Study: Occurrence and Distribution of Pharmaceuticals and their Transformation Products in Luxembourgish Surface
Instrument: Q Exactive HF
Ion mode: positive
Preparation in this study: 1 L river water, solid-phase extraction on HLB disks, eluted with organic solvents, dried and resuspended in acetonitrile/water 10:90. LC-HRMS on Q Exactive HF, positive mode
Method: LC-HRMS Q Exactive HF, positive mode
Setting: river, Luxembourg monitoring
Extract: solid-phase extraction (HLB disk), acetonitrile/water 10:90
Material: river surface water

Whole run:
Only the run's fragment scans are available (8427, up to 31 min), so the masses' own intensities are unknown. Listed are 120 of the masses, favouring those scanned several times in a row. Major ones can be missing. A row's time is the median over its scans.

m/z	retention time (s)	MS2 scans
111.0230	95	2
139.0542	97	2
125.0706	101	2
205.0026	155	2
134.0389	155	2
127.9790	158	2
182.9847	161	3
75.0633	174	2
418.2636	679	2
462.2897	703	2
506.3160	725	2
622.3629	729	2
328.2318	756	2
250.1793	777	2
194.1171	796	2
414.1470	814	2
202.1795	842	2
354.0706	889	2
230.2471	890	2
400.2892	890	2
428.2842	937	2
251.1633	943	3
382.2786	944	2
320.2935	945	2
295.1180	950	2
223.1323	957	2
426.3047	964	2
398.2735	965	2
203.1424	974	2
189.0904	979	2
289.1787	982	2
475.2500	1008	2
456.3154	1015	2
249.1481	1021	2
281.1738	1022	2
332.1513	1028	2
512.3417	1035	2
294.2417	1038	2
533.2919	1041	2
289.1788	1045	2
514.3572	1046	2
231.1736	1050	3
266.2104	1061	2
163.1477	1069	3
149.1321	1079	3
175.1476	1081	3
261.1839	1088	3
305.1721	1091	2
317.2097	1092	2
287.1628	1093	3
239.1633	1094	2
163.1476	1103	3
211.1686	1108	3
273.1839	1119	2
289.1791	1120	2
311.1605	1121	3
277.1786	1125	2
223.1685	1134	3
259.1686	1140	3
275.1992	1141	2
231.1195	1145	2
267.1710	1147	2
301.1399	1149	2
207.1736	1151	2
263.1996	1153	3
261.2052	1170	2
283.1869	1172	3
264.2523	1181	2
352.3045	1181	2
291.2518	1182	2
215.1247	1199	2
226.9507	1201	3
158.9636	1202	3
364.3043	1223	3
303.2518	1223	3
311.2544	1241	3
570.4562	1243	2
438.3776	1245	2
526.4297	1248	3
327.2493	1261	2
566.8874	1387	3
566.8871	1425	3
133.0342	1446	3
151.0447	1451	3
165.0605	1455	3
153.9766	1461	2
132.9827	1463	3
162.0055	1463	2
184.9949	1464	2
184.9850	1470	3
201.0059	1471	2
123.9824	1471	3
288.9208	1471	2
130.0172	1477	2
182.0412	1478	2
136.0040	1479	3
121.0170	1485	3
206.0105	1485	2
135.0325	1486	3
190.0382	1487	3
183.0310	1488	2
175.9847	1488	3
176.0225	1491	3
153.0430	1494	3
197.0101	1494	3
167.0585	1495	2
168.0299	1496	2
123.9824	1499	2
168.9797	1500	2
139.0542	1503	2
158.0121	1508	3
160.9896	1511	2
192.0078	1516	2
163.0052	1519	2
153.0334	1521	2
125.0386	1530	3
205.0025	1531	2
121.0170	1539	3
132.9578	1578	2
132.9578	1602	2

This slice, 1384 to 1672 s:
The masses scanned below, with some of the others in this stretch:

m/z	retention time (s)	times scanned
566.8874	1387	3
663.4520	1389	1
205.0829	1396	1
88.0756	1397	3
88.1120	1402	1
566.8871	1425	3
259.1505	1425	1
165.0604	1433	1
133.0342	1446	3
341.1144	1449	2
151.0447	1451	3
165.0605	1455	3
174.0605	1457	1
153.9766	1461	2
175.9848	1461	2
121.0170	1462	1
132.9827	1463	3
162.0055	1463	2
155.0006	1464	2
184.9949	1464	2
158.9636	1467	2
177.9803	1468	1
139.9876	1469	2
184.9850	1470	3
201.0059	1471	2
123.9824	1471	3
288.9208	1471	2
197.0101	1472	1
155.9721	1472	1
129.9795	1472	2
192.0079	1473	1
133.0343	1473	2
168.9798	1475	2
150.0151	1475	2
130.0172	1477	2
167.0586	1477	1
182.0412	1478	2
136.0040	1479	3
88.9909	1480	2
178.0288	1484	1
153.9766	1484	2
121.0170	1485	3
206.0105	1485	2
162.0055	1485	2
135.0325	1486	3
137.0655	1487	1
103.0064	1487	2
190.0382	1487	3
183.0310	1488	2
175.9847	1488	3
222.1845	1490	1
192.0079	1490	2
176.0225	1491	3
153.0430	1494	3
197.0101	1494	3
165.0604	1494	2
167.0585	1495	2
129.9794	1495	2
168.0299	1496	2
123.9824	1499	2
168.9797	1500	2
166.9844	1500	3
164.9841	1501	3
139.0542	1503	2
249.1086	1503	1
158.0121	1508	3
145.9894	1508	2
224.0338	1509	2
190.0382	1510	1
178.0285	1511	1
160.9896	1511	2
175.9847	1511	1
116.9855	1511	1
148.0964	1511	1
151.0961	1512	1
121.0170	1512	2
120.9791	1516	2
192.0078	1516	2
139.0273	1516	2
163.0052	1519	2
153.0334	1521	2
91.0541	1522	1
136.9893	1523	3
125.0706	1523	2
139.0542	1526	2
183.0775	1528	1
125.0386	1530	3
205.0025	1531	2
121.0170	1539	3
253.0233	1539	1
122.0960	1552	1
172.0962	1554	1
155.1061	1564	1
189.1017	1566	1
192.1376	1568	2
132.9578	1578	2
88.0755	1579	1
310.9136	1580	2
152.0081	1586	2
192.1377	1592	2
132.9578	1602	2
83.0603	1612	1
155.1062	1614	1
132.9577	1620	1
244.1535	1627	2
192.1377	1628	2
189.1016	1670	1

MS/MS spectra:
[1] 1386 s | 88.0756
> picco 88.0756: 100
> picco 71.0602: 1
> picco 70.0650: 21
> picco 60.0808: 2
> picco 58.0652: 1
Ion C4H10NO+, likely [M+H]+ of C4H9NO; structure open. Estimated probability 0.79.
Assigned peaks: 88.0756 = C4H10NO+ precursor; 70.0650 = C4H8N+; 60.0808 = C3H10N+; 58.0652 = C3H8N+
Candidates for C4H9NO [M+H]+, with the chance of each: 2-methylazetidin-2-ol, CC1(O)CCN1 (4%); 3-aminobut-3-en-2-ol, C=C(N)C(C)O (4%); 1-imino-2-methylpropan-2-ol, CC(C)(O)C=N (3%); other (89%)

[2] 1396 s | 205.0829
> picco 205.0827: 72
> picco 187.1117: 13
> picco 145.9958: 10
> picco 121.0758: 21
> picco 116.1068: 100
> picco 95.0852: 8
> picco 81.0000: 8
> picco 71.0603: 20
Low-mass fragments fit 95.0852 C7H11+, 71.0603 C3H7N2+.

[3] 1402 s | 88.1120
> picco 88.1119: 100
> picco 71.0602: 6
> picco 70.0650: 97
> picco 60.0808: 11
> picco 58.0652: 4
Ion C5H14N+, likely [M+H]+ of C5H13N; structure open.

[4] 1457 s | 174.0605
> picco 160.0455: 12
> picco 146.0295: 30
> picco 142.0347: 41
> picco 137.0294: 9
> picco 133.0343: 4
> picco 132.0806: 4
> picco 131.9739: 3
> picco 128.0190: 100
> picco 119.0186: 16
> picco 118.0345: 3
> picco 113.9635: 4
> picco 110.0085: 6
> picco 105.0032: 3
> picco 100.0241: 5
Losses from the precursor: C2H4 to 146.0295, CH4O to 142.0347, C2H6O to 128.0190.

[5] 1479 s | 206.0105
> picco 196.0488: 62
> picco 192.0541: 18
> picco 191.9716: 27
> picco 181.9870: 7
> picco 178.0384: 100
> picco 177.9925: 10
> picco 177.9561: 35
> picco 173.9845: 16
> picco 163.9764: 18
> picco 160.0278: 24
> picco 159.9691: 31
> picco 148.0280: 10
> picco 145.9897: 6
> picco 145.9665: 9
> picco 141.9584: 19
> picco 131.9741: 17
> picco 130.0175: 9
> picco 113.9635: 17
Likely iron adduct ion: FeC5H12NO4+. Estimated probability 0.95.

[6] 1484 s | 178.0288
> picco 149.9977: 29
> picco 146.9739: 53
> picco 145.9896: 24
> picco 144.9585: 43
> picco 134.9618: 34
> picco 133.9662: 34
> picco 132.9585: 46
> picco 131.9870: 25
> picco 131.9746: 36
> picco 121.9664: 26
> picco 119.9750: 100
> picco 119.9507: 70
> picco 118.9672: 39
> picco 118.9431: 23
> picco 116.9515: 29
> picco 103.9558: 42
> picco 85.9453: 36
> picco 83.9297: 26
Reads as inorganic or metal-containing ion. Estimated probability 0.80.

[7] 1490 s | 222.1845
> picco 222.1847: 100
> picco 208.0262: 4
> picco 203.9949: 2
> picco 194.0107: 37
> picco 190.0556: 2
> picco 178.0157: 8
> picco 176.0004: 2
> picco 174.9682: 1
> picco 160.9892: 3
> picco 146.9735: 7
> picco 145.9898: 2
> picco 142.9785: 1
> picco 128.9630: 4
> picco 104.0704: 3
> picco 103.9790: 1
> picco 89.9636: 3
Best ion formula, uncertain: C14H24NO+.

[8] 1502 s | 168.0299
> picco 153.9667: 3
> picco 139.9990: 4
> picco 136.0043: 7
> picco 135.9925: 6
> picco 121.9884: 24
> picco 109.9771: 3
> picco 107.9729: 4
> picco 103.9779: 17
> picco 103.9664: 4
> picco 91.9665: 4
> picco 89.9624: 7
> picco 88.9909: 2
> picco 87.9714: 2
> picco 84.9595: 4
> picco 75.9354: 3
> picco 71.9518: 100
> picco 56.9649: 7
Reads as inorganic or metal-containing ion. Estimated probability 0.80.

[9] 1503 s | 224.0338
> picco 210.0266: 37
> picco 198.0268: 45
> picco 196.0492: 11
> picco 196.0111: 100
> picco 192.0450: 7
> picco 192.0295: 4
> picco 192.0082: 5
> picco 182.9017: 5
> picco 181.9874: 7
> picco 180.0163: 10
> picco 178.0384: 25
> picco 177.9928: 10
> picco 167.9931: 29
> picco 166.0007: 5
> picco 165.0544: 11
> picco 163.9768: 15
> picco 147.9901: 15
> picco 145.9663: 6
Likely calcium adduct ion: CaC7H10N3O3+. Estimated probability 0.86.

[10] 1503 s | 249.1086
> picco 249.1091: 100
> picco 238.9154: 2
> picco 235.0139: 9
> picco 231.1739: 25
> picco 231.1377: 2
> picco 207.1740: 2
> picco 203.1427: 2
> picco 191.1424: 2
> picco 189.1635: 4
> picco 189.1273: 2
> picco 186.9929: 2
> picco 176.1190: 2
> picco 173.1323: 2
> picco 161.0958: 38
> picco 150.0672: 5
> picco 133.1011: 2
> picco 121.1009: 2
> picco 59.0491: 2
Low-mass fragments fit 133.1011 C10H13+, 121.1009 C9H13+, 59.0491 C3H7O+.

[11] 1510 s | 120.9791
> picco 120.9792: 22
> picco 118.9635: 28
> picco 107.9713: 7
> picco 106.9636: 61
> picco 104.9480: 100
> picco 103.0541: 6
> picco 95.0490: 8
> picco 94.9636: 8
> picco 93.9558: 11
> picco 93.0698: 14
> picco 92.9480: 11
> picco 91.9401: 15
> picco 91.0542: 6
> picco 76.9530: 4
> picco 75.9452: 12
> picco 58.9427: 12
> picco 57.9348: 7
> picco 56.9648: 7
Reads as inorganic or metal-containing ion. Estimated probability 0.80.

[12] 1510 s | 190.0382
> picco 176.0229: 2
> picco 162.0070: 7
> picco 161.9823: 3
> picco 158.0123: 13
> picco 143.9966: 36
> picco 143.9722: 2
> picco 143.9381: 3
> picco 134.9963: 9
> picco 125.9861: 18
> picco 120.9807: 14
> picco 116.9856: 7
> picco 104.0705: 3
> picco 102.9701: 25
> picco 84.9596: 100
Likely calcium adduct ion: CaC5H12NO4+. Estimated probability 0.96.

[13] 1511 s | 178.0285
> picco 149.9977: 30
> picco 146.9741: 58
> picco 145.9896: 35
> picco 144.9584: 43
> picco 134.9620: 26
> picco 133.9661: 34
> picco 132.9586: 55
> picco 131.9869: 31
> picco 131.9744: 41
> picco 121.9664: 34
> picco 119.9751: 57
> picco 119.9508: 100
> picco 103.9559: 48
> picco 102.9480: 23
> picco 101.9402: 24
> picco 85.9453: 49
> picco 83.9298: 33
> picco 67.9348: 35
Reads as inorganic or metal-containing ion. Estimated probability 0.80.

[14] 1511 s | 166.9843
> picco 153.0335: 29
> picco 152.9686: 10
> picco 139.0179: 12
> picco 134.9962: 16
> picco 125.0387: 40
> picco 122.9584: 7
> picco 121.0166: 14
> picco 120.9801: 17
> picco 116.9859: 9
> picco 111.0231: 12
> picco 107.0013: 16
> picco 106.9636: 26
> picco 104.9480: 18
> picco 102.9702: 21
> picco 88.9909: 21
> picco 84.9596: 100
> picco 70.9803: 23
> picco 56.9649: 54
Reads as inorganic or metal-containing ion. Estimated probability 0.80.

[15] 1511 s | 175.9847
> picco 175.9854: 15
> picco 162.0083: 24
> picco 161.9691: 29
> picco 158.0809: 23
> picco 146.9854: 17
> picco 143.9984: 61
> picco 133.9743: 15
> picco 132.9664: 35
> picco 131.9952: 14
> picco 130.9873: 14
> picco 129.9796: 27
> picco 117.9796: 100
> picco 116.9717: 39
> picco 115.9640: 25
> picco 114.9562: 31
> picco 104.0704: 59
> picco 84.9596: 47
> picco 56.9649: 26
Reads as inorganic or metal-containing ion. Estimated probability 0.80.

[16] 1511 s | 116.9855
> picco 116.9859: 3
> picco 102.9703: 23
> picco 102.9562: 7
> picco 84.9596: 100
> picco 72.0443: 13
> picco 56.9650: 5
Reads as inorganic or metal-containing ion. Estimated probability 0.80.

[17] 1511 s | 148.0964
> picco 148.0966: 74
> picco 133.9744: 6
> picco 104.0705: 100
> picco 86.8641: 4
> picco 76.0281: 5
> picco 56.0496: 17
Composition C6H14NO3+; not identified further. Estimated probability 0.99.
Assigned peaks: 148.0966 = C6H14NO3+ precursor; 104.0705 = C4H10NO2+; 56.0496 = C3H6N+

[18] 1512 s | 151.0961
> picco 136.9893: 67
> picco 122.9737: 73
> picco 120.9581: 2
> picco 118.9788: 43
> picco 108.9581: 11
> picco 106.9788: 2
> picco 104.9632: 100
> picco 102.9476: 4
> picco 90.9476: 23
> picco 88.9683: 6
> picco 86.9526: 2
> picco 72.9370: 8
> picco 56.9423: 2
Ion C6H15O4+, likely [M+H]+ of C6H14O4; structure open. Much of the strong signal is not assigned to this ion.

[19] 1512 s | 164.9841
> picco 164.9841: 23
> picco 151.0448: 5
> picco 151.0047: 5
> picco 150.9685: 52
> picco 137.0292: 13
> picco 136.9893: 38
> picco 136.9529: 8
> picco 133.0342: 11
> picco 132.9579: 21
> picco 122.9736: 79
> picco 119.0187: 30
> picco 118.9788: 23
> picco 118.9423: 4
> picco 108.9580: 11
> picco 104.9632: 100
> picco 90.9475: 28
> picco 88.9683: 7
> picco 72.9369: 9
Likely iron adduct ion: FeC3H9O4+. Estimated probability 0.97.

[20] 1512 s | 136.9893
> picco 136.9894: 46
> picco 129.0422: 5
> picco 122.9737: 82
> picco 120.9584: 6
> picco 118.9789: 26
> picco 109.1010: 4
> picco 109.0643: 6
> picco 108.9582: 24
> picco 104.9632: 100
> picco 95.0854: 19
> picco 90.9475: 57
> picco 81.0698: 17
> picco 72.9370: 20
Reads as inorganic or metal-containing ion. Estimated probability 0.80.

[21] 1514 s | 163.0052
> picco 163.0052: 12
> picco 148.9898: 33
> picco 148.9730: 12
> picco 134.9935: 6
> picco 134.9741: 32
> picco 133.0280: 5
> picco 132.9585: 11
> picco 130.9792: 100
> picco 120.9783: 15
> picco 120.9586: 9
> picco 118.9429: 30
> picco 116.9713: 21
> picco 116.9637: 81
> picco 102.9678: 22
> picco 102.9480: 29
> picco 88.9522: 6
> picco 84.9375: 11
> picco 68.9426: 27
Reads as inorganic or metal-containing ion. Estimated probability 0.80.

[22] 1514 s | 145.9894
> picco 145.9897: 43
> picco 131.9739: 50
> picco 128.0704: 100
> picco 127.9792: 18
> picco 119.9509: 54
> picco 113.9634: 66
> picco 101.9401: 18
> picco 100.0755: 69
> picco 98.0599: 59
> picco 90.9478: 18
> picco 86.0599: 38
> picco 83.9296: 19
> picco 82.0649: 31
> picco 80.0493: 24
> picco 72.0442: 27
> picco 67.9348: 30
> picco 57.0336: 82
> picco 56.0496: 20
Likely iron adduct ion: FeC3H8NO2+. This scan alone may not settle the call. Estimated probability 0.95.

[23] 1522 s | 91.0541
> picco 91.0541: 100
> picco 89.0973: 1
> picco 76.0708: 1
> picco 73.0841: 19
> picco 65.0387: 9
Best ion formula, uncertain: C7H7+. This scan alone may not settle the call.

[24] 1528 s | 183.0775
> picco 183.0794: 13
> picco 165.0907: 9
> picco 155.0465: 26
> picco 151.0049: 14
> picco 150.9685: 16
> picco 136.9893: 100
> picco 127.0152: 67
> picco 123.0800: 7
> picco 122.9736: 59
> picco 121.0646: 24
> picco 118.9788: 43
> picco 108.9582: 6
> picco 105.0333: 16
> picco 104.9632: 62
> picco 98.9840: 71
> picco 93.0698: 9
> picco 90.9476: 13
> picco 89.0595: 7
Composition C6H16O4P+; not identified further. Much of the strong signal is not assigned to this ion.

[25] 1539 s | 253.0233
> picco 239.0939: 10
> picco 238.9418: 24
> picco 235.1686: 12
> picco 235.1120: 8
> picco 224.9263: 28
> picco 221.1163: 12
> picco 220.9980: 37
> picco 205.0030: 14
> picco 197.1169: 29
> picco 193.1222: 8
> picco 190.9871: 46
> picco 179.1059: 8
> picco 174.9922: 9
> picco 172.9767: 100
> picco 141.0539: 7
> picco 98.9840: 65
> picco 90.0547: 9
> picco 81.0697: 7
Losses from the precursor: CH4O to 220.9980. Low-mass fragments fit 90.0547 C3H8NO2+.

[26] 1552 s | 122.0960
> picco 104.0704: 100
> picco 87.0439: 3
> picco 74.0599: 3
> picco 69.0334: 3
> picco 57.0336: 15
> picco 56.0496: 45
Composition C8H12N+; not identified further.

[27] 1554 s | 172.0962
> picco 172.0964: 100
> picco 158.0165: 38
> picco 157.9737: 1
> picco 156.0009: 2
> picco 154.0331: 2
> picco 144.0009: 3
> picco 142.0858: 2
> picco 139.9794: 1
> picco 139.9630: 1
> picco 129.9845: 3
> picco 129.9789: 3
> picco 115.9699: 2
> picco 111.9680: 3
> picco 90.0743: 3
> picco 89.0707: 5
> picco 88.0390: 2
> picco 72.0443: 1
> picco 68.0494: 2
Best ion formula, uncertain: C8H14NO3+. May be an in-source fragment.

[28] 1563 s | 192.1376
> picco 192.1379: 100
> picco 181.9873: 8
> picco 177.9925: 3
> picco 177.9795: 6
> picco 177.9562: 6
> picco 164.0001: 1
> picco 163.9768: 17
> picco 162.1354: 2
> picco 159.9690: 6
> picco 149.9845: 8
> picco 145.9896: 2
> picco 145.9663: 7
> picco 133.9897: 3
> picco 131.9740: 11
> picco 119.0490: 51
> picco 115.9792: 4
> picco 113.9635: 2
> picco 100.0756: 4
Composition C12H18NO+; not identified further.

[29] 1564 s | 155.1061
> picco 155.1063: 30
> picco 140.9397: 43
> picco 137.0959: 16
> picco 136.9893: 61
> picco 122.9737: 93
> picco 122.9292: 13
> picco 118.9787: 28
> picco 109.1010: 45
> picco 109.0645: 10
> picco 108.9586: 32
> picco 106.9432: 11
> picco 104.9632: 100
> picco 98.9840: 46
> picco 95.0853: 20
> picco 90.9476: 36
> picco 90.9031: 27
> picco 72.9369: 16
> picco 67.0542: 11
Best ion formula, uncertain: C9H15O2+. May be an in-source fragment. Much of the strong signal is not assigned to this ion.

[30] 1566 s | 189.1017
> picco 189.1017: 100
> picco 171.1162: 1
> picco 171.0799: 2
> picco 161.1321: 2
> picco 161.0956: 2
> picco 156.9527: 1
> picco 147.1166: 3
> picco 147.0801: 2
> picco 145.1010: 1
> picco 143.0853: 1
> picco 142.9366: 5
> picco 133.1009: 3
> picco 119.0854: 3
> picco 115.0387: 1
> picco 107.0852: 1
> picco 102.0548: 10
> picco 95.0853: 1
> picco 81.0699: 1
Best ion formula, uncertain: C11H13N2O+. The call may need more than this one scan.

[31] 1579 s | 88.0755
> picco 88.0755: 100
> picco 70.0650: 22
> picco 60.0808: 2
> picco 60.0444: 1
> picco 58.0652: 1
Ion C4H10NO+, likely [M+H]+ of C4H9NO; structure open. Estimated probability 0.79.
Assigned peaks: 88.0755 = C4H10NO+ precursor; 70.0650 = C4H8N+; 60.0808 = C3H10N+; 58.0652 = C3H8N+

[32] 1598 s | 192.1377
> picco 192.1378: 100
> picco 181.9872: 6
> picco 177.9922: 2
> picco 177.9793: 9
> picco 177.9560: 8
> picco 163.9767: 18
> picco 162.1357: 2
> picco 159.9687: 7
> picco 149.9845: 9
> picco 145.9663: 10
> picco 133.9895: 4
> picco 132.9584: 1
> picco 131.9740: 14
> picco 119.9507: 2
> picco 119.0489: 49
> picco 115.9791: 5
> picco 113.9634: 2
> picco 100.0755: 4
Composition C12H18NO+; not identified further.

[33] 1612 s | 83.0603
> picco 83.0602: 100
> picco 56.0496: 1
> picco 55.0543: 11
Ion C4H7N2+, likely [M+H]+ of C4H6N2; structure open.

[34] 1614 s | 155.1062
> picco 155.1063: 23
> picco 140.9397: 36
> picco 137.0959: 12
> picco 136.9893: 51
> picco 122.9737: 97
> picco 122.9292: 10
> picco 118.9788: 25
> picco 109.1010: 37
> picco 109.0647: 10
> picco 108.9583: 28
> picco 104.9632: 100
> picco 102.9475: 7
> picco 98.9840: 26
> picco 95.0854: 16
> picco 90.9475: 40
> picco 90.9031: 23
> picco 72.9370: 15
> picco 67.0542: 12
Ion C9H15O2+, likely [M+H]+ of C9H14O2; structure open. Much of the strong signal is not assigned to this ion.

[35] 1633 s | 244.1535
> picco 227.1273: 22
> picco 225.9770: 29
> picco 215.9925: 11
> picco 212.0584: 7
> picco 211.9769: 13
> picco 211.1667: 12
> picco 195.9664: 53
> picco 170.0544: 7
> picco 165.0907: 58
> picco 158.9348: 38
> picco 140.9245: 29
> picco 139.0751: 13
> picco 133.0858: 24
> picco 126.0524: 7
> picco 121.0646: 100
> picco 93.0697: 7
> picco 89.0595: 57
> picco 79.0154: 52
Best ion formula, uncertain: C12H22NO4+. This ion alone may not settle the call. Estimated probability 0.78.
Assigned peaks: 227.1273 = C12H19O4+; 165.0907 = C10H13O2+; 139.0751 = C8H11O2+; 133.0858 = C6H13O3+; 121.0646 = C8H9O+; 93.0697 = C7H9+; 89.0595 = C4H9O2+

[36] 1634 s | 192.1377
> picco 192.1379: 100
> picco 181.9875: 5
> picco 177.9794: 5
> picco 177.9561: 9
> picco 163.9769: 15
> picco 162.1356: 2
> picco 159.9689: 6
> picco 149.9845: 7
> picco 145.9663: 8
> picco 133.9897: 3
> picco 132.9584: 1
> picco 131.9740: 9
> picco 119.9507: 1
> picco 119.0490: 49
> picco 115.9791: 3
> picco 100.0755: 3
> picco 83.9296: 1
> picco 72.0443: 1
Composition C12H18NO+; not identified further.

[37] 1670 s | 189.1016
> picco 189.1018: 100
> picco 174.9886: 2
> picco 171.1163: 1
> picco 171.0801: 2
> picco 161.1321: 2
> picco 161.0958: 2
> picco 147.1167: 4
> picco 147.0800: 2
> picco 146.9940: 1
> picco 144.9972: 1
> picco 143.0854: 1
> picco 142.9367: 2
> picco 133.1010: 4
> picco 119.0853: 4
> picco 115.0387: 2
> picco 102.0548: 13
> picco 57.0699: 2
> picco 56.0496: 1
Best ion formula, uncertain: C11H13N2O+. The call may need more than this one scan.

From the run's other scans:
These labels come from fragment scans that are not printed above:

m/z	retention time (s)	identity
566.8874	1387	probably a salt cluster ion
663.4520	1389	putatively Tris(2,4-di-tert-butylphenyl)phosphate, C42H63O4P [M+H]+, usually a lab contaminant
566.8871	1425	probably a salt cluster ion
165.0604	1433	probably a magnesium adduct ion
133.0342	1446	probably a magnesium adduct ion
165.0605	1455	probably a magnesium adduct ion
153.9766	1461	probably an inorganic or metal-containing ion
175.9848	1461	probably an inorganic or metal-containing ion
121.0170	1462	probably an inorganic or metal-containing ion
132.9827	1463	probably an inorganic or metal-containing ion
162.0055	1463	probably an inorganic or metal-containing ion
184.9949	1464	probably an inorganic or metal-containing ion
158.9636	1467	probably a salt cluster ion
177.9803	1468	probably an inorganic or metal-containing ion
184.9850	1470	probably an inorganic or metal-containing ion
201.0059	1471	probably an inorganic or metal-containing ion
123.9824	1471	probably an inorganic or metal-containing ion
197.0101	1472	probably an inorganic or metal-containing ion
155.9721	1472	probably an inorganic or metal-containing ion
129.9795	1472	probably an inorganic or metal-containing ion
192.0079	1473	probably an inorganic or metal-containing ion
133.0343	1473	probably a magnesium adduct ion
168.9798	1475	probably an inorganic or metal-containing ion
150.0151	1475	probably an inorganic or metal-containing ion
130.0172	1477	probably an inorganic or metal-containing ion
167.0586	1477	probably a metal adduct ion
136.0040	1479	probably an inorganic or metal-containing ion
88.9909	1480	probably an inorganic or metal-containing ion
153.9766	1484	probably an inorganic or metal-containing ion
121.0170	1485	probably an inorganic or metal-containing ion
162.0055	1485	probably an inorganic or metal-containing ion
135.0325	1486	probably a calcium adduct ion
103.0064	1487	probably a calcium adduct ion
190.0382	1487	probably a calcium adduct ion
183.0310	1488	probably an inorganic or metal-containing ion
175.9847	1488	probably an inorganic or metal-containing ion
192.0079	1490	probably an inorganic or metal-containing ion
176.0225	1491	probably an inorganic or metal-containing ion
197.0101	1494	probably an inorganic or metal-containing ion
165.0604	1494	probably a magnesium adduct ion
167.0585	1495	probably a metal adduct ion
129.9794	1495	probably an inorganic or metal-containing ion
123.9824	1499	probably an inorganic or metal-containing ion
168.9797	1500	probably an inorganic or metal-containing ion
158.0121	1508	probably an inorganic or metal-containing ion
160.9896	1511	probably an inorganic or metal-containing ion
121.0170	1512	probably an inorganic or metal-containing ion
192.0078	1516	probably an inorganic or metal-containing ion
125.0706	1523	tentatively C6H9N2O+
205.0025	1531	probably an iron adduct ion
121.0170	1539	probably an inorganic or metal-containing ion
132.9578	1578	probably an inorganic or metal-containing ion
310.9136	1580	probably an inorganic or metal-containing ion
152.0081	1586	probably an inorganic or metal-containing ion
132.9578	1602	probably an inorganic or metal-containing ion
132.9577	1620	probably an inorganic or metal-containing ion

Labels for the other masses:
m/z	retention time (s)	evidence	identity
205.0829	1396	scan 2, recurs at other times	not assigned (perhaps background, or a peak's tail)
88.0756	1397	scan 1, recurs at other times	probably C4H9NO [M+H]+ (perhaps background, or a peak's tail)
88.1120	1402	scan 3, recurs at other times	probably C5H13N [M+H]+ (perhaps background, or a peak's tail)
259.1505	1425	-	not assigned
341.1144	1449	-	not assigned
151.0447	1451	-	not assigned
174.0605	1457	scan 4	not assigned
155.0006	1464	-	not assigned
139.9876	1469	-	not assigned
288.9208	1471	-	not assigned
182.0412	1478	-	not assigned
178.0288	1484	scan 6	probably an inorganic or metal-containing ion
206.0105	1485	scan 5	probably an iron adduct ion
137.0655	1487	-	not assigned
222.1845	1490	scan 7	tentatively C14H24NO+
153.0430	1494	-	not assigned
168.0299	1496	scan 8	probably an inorganic or metal-containing ion
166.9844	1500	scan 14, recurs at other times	probably an inorganic or metal-containing ion (perhaps background, or a peak's tail)
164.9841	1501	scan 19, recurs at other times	probably an iron adduct ion (perhaps background, or a peak's tail)
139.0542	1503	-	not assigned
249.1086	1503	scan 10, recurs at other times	not assigned (perhaps background, or a peak's tail)
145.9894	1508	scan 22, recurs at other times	probably an iron adduct ion (perhaps background, or a peak's tail)
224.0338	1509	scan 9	probably a calcium adduct ion
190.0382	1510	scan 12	probably a calcium adduct ion
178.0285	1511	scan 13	probably an inorganic or metal-containing ion
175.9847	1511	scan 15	probably an inorganic or metal-containing ion
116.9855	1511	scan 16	probably an inorganic or metal-containing ion
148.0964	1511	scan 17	C6H14NO3+
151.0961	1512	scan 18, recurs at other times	probably C6H14O4 [M+H]+ (the spectrum may be mixed) (perhaps background, or a peak's tail)
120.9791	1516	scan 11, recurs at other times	probably an inorganic or metal-containing ion (perhaps background, or a peak's tail)
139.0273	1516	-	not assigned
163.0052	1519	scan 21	probably an inorganic or metal-containing ion
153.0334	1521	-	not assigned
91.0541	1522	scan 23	tentatively C7H7+
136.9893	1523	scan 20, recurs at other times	probably an inorganic or metal-containing ion (perhaps background, or a peak's tail)
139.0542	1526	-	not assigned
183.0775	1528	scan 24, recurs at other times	probably C6H16O4P+ (the spectrum may be mixed) (perhaps background, or a peak's tail)
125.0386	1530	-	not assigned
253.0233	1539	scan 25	not assigned
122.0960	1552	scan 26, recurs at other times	probably C8H12N+ (perhaps background, or a peak's tail)
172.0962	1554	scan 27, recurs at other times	tentatively C8H14NO3+ (perhaps background, or a peak's tail)
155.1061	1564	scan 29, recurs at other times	tentatively C9H15O2+ (the spectrum may be mixed) (perhaps background, or a peak's tail)
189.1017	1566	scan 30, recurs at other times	tentatively C11H13N2O+ (perhaps background, or a peak's tail)
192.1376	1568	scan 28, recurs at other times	probably C12H18NO+ (perhaps background, or a peak's tail)
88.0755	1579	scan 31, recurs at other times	probably C4H9NO [M+H]+ (perhaps background, or a peak's tail)
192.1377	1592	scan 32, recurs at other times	probably C12H18NO+ (perhaps background, or a peak's tail)
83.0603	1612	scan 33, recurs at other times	probably C4H6N2 [M+H]+ (perhaps background, or a peak's tail)
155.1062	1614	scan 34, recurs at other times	probably C9H14O2 [M+H]+ (the spectrum may be mixed) (perhaps background, or a peak's tail)
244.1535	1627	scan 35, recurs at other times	tentatively C12H22NO4+ (perhaps background, or a peak's tail)
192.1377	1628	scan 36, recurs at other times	probably C12H18NO+ (perhaps background, or a peak's tail)
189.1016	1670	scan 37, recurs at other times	tentatively C11H13N2O+ (perhaps background, or a peak's tail)